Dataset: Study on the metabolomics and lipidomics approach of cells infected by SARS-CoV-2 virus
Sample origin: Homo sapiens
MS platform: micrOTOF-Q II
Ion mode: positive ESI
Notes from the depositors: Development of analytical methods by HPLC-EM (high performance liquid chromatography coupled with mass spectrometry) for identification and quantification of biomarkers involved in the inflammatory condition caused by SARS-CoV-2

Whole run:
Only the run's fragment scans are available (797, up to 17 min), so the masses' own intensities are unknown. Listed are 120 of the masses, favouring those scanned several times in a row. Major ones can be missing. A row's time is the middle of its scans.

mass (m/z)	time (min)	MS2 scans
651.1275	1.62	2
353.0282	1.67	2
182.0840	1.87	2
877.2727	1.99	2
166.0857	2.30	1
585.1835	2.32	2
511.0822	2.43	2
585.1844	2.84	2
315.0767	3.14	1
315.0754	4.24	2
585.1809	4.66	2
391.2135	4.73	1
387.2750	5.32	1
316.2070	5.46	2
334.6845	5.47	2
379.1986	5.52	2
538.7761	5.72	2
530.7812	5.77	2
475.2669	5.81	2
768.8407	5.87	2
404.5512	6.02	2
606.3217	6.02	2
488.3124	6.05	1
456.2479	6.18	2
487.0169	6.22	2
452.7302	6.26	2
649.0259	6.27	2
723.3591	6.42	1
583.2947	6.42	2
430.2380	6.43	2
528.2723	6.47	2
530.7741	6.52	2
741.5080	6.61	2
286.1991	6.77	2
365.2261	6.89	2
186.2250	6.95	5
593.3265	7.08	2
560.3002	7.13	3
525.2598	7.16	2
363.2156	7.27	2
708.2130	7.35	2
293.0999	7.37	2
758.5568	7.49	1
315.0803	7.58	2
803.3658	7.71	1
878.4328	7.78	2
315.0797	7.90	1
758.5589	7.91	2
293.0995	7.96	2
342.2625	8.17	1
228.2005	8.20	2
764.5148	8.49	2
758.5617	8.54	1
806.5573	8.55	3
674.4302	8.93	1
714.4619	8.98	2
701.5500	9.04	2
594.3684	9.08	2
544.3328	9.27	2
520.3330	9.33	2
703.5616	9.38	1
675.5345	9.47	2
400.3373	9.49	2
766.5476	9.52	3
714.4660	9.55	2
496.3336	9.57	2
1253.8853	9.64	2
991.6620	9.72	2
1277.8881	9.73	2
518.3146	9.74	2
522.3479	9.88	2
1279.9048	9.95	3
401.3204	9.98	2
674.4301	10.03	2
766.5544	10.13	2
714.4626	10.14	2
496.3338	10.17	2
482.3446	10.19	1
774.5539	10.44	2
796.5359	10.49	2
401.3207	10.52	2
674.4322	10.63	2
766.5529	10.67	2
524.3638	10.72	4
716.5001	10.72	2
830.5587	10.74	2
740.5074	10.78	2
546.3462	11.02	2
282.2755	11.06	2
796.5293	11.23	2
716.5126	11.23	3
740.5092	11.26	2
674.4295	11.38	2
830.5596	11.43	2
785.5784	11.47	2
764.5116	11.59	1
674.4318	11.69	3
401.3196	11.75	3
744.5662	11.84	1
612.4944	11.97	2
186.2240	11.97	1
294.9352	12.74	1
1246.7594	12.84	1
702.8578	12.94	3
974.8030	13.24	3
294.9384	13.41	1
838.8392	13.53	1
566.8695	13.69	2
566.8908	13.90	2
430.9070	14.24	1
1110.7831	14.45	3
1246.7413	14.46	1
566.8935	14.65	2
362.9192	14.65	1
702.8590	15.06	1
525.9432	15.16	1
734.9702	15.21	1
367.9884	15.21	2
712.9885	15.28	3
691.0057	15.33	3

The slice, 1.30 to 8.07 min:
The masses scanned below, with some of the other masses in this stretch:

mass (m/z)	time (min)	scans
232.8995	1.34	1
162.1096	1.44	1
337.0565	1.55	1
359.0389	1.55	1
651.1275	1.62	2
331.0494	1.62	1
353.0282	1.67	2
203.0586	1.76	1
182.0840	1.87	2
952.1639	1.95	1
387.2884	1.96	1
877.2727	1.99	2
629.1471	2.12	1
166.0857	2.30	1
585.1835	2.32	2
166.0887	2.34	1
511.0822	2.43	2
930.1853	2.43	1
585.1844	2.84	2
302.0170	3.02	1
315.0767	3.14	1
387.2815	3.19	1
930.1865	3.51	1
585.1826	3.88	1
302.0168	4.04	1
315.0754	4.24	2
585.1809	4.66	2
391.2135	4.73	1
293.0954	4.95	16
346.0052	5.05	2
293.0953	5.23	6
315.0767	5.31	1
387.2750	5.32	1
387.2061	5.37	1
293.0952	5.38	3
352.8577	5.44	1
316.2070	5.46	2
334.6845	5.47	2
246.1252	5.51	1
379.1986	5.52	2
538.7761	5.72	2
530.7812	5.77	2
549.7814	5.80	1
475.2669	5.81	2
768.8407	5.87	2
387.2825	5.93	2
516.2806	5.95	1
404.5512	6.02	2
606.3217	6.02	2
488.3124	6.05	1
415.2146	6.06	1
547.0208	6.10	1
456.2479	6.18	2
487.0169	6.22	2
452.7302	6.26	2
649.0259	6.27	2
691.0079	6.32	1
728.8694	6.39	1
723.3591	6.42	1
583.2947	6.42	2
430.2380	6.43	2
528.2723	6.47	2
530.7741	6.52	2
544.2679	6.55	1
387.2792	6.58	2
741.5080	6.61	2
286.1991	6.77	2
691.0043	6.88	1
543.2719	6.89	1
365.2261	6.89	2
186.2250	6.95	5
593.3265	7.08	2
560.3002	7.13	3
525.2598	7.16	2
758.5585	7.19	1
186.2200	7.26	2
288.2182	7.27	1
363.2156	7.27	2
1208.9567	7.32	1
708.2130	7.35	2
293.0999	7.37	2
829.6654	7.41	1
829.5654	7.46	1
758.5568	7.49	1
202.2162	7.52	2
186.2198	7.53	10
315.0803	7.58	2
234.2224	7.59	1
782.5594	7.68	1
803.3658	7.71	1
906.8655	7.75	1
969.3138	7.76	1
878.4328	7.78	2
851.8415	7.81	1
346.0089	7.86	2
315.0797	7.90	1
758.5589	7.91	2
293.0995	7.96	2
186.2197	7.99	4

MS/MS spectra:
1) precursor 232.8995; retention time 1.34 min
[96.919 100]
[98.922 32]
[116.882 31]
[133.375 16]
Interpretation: Tentative composition C5Cl2NaO5+. Much of the strong signal is not assigned to this ion.

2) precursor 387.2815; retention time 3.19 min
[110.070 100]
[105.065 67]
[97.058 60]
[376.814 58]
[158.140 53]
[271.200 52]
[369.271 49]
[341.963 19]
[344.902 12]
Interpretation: Mass differences fit H2O to 369.271. By mass alone: 105.065 C3H9N2O2+.

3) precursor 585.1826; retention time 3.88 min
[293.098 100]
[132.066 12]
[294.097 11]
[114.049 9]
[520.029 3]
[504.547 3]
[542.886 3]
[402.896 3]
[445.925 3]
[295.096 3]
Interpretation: Tentative composition C20H33N4O16+. Another ion of the same compound would help confirm this.
Fragment ions:
  294.097 C14H16NO6+
  293.098 C10H17N2O8+

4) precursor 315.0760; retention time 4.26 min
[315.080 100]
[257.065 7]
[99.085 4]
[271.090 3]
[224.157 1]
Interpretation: The ion is C10H16N2NaO8+. Another ion of the same compound would help confirm this.

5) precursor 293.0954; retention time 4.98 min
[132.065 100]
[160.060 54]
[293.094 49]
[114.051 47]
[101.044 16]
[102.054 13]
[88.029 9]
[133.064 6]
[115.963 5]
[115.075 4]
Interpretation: C10H16N2O8, seen as [M+H]+; assigned to EDTA, O=C(O)CN(CCN(CC(=O)O)CC(=O)O)CC(=O)O.
Fragment ions:
  293.094 C10H17N2O8+ precursor
  160.060 C6H10NO4+ (piece *CCN(CC(=O)O)CC(=O)O)
  133.064 C9H9O+
  132.065 C5H10NO3+
  115.075 C6H11O2+
  102.054 C4H8NO2+
Candidates for C10H16N2O8 [M+H]+, with the chance of each:
  EDTA, O=C(O)CN(CCN(CC(=O)O)CC(=O)O)CC(=O)O, p=0.93
  other, p=0.07

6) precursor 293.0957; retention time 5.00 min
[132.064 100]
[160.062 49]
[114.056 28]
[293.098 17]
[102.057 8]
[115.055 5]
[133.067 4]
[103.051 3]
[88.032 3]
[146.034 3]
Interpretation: C10H16N2O8, seen as [M+H]+; assigned to EDTA, O=C(O)CN(CCN(CC(=O)O)CC(=O)O)CC(=O)O.
Fragment ions:
  293.098 C10H17N2O8+ precursor
  160.062 C9H8N2O+•
  132.064 C5H10NO3+
Candidates for C10H16N2O8 [M+H]+, with the chance of each:
  EDTA, O=C(O)CN(CCN(CC(=O)O)CC(=O)O)CC(=O)O, p=0.92
  other, p=0.08

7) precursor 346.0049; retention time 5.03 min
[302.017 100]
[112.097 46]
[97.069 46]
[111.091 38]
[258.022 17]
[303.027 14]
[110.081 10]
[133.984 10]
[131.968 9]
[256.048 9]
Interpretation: Mass differences fit CO2 to 302.017. By mass alone: 111.091 C6H11N2+.

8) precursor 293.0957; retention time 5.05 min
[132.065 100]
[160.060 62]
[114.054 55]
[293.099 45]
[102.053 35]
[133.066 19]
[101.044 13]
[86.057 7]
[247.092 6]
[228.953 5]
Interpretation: C10H16N2O8, seen as [M+H]+; assigned to EDTA, O=C(O)CN(CCN(CC(=O)O)CC(=O)O)CC(=O)O.
Fragment ions:
  293.099 C10H17N2O8+ precursor
  247.092 C9H15N2O6+
  160.060 C6H10NO4+ (piece *CCN(CC(=O)O)CC(=O)O)
  132.065 C5H10NO3+
  114.054 C5H8NO2+
Candidates for C10H16N2O8 [M+H]+, with the chance of each:
  EDTA, O=C(O)CN(CCN(CC(=O)O)CC(=O)O)CC(=O)O, p=0.94
  other, p=0.06

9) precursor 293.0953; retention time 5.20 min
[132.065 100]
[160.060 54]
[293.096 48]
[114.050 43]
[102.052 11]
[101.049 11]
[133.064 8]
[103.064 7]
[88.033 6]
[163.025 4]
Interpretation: C10H16N2O8, seen as [M+H]+; assigned to EDTA, O=C(O)CN(CCN(CC(=O)O)CC(=O)O)CC(=O)O.
Fragment ions:
  293.096 C10H17N2O8+ precursor
  160.060 C6H10NO4+ (piece *CCN(CC(=O)O)CC(=O)O)
  133.064 C9H9O+
  132.065 C5H10NO3+
Candidates for C10H16N2O8 [M+H]+, with the chance of each:
  EDTA, O=C(O)CN(CCN(CC(=O)O)CC(=O)O)CC(=O)O, p=0.93
  other, p=0.07

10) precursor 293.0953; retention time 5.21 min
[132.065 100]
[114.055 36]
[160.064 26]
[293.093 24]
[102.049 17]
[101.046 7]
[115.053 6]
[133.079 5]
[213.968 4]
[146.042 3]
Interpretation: C10H16N2O8, seen as [M+H]+; assigned to EDTA, O=C(O)CN(CCN(CC(=O)O)CC(=O)O)CC(=O)O.
Fragment ions:
  132.065 C5H10NO3+
  115.053 C9H7+
  114.055 C5H8NO2+
Candidates for C10H16N2O8 [M+H]+, with the chance of each:
  EDTA, O=C(O)CN(CCN(CC(=O)O)CC(=O)O)CC(=O)O, p=0.94
  other, p=0.06

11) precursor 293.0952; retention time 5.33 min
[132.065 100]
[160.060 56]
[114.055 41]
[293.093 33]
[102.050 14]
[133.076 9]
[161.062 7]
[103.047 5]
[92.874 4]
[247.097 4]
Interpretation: C10H16N2O8, seen as [M+H]+; assigned to EDTA, O=C(O)CN(CCN(CC(=O)O)CC(=O)O)CC(=O)O. Likely class: Carboxylic acids and derivatives.
Fragment ions:
  293.093 C10H17N2O8+ precursor
  160.060 C6H10NO4+ (piece *CCN(CC(=O)O)CC(=O)O)
  132.065 C5H10NO3+
  114.055 C5H8NO2+
Candidates for C10H16N2O8 [M+H]+, with the chance of each:
  EDTA, O=C(O)CN(CCN(CC(=O)O)CC(=O)O)CC(=O)O, p=0.93
  other, p=0.07

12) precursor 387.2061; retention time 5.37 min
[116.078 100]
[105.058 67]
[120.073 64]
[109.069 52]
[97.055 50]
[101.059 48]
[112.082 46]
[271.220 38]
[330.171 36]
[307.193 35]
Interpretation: Unknown.

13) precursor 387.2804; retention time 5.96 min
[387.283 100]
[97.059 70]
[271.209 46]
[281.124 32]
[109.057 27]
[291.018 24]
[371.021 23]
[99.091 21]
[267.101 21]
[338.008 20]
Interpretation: By mass alone: 99.091 C5H11N2+.

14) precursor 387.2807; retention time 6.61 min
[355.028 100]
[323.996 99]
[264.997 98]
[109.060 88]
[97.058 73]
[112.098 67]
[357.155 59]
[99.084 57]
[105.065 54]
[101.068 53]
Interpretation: By mass alone: 105.065 C3H9N2O2+.

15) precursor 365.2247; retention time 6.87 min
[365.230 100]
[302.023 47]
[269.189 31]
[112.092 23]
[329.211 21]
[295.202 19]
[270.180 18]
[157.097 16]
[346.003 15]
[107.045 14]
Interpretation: Not annotated.

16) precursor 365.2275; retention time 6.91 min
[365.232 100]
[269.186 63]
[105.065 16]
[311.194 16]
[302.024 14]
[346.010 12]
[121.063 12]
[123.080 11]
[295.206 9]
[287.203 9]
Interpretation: Tentative composition C21H33O5+. The call may need more than this one scan.

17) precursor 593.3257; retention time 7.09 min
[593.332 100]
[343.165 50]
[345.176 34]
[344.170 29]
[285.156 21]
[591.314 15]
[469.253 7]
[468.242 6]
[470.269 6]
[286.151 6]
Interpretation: Likely formula C33H44N4O6 ([M+H]+, ion C33H45N4O6+).
Fragment ions:
  593.332 C33H45N4O6+ precursor
  470.269 C31H36NO3+
  469.253 C28H37O6+
  345.176 C14H25N4O6+
  344.170 C19H24N2O4+•
  286.151 C13H22N2O5+•
Candidates for C33H44N4O6 [M+H]+, with the chance of each:
  CCC1=C(C)C(=O)NC1CC1=NC(=Cc2[nH]c(CC3NC(=O)C(CC)C3C)c(C)c2CCC(=O)O)C(CCC(=O)O)=C1C (in silico), p=0.12
  CCC=C(C)C(Cc1[nH]c(C=C2N=C(CC3NC(=O)C(C)=C3CC)C(C)=C2CCC(=O)O)c(CCC(=O)O)c1C)NC=O, p=0.04
  other, p=0.84

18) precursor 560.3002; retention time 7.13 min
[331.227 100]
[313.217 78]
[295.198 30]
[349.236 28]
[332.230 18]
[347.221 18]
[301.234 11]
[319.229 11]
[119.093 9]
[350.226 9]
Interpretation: Tentative composition C27H46NO11+.
Fragment ions:
  349.236 C21H33O4+
  347.221 C21H31O4+
  331.227 C21H31O3+
  301.234 C17H33O4+

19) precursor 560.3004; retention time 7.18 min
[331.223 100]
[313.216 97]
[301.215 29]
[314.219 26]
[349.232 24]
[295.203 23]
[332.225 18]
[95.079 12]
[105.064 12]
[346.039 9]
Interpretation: Tentative composition C27H46NO11+.

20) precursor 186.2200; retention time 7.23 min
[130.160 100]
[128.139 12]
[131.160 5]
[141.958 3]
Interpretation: The ion is C12H28N+. This scan alone may not settle the call.

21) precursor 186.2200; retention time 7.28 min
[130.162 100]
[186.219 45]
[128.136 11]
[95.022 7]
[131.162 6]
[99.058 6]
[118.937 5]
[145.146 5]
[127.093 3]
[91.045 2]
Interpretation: The ion is C12H28N+. This scan alone may not settle the call. Much of the strong signal is not assigned to this ion.

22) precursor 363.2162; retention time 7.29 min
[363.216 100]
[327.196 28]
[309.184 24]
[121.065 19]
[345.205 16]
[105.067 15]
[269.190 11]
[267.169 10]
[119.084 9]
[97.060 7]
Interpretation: The ion is C21H31O5+. This scan alone may not settle the call.

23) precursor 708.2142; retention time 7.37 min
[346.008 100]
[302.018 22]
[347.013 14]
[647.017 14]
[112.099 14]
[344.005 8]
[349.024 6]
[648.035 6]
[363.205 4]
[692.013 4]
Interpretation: Tentative formulas, best first: C38H34N3O11+ 0.10.

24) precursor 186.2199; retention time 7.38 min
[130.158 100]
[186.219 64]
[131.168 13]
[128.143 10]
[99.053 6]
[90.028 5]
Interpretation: Tentative formulas, best first: C12H28N+ 0.70. If right, neutral C12H27N, [M+H]+. Under C12H28N+: assigned ions: 130.158 C8H20N+, 128.143 C8H18N+. Mass differences fit C4H8 to 130.158.

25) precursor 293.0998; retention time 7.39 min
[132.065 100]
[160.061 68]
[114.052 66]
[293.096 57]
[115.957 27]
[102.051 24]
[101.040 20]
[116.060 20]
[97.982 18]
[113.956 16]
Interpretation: By mass alone: 132.065 C5H10NO3+.

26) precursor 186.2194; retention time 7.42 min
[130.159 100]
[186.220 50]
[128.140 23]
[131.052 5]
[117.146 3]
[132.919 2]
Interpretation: The ion is C12H28N+. Likely class: Organonitrogen compounds.
Fragment ions:
  186.220 C12H28N+ precursor
  130.159 C8H20N+

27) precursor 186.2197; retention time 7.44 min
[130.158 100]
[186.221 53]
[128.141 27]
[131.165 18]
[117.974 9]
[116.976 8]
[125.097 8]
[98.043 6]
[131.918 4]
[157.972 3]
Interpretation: The ion is C12H28N+.
Fragment ions:
  186.221 C12H28N+ precursor
  130.158 C8H20N+

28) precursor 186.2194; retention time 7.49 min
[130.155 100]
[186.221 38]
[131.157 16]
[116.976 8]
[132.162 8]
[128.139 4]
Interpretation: Tentative composition C12H28N+. This scan alone may not settle the call. Much of the strong signal is not assigned to this ion.

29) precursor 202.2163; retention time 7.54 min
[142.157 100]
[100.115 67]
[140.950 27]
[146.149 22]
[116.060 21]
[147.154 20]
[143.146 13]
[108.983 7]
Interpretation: Tentative composition C12H28NO+. This scan alone may not settle the call. Much of the strong signal is not assigned to this ion.

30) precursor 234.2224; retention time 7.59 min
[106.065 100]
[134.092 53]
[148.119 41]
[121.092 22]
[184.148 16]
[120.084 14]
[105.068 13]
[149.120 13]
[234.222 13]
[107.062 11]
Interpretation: By mass alone: 106.065 C7H8N+.

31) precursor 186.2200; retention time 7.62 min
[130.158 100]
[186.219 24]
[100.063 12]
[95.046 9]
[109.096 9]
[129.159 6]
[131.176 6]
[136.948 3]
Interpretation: The ion is C12H28N+.
Fragment ions:
  186.219 C12H28N+ precursor
  130.158 C8H20N+

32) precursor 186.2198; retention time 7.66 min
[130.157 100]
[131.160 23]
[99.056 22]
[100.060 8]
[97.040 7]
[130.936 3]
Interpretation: The ion is C12H28N+. This scan alone may not settle the call. Much of the strong signal is not assigned to this ion.

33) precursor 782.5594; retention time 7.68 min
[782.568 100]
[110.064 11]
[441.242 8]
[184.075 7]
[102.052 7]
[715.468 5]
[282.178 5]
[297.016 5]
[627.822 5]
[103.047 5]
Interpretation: Tentative composition C44H81NO8P+. This scan alone may not settle the call.

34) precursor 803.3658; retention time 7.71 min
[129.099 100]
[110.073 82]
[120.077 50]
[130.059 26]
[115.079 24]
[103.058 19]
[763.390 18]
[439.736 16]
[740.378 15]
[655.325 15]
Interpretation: Not annotated.

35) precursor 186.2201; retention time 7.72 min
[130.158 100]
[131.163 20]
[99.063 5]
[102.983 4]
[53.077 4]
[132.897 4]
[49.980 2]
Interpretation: The ion is C12H28N+.
Fragment ions:
  130.158 C8H20N+

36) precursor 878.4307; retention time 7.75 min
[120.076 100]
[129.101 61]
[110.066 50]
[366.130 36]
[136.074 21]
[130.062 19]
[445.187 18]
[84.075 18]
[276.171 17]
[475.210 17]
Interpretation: No annotation.

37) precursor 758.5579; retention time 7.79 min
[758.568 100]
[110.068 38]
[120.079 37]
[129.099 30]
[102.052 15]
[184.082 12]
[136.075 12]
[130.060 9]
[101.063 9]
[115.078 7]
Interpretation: Tentative composition C42H81NO8P+. This scan alone may not settle the call.

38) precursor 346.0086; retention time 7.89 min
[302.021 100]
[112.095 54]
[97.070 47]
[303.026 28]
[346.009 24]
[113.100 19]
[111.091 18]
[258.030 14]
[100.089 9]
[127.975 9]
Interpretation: Mass differences fit CO2 to 302.021. By mass alone: 111.091 C6H11N2+.

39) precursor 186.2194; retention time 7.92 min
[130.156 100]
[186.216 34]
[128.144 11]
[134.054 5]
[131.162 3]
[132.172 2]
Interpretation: The ion is C12H28N+. Much of the strong signal is not assigned to this ion.

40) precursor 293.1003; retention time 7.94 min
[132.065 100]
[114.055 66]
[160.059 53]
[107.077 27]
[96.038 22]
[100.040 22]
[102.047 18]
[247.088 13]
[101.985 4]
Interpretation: By mass alone: 132.065 C5H10NO3+, 114.055 C5H8NO2+.

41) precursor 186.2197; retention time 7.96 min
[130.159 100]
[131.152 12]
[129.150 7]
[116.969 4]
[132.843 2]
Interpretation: The ion is C12H28N+.
Fragment ions:
  130.159 C8H20N+

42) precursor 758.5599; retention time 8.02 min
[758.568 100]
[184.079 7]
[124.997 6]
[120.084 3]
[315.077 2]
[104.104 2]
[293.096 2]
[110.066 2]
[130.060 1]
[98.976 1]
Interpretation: Tentative composition C42H81NO8P+. This scan alone may not settle the call.

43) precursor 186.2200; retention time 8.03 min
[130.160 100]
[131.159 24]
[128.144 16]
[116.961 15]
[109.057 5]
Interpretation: The ion is C12H28N+.

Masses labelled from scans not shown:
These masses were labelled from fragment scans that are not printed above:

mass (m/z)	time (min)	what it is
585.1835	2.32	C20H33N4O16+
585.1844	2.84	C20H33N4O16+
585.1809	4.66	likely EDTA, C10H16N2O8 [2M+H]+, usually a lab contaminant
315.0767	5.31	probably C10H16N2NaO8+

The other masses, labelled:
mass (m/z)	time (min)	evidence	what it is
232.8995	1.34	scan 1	tentatively C5Cl2NaO5+ (the spectrum may be mixed)
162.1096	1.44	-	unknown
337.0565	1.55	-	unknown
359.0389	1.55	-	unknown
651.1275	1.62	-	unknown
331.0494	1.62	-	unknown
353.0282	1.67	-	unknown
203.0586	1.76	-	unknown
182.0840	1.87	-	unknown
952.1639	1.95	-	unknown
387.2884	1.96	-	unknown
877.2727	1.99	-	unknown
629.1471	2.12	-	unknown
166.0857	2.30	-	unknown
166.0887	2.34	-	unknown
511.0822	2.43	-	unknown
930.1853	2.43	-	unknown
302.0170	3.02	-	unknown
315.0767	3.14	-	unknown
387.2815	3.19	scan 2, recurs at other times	unknown (perhaps background, or a peak's tail)
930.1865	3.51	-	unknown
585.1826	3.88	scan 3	tentatively C20H33N4O16+
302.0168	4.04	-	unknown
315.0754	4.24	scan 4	probably C10H16N2NaO8+
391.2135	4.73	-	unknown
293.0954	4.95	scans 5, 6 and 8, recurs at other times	EDTA, C10H16N2O8 [M+H]+, usually a lab contaminant (perhaps background, or a peak's tail)
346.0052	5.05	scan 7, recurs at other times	unknown (perhaps background, or a peak's tail)
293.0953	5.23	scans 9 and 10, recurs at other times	EDTA, C10H16N2O8 [M+H]+, usually a lab contaminant (perhaps background, or a peak's tail)
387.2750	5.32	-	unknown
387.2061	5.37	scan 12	unknown
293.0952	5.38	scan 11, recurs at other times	EDTA, C10H16N2O8 [M+H]+, usually a lab contaminant (perhaps background, or a peak's tail)
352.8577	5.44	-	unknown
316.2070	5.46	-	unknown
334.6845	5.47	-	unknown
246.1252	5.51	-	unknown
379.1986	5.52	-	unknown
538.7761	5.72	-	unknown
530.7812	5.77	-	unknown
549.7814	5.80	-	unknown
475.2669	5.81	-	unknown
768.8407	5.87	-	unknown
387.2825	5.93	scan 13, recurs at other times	unknown (perhaps background, or a peak's tail)
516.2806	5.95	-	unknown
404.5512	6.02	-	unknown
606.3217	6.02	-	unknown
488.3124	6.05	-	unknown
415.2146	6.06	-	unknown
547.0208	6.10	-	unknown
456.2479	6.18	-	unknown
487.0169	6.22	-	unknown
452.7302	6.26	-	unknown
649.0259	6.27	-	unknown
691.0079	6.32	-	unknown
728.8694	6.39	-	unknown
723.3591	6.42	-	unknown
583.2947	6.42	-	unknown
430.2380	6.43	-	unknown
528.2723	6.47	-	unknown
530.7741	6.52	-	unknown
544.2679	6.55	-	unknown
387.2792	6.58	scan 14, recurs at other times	unknown (perhaps background, or a peak's tail)
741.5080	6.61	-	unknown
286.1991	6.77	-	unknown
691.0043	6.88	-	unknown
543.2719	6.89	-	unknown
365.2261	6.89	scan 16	tentatively C21H33O5+
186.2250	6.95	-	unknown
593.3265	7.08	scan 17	probably C33H44N4O6 [M+H]+
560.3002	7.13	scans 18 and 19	tentatively C27H46NO11+
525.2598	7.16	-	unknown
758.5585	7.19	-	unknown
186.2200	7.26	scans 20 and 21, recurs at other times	probably C12H28N+ (perhaps background, or a peak's tail)
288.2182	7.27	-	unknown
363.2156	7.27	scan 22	probably C21H31O5+
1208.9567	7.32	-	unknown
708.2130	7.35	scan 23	unknown
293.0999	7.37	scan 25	unknown
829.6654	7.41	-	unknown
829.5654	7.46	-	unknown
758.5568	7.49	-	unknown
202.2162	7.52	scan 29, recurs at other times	tentatively C12H28NO+ (the spectrum may be mixed) (perhaps background, or a peak's tail)
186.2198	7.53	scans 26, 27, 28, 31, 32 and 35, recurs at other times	C12H28N+ (perhaps background, or a peak's tail)
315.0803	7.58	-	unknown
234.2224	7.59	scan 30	unknown
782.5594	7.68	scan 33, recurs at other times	tentatively C44H81NO8P+ (perhaps background, or a peak's tail)
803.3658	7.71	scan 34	unknown
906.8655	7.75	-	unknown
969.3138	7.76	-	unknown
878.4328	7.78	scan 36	unknown
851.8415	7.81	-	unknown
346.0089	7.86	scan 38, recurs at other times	unknown (perhaps background, or a peak's tail)
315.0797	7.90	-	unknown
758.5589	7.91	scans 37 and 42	tentatively C42H81NO8P+
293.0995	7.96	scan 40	unknown
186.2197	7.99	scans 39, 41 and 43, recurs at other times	probably C12H28N+ (the spectrum may be mixed) (perhaps background, or a peak's tail)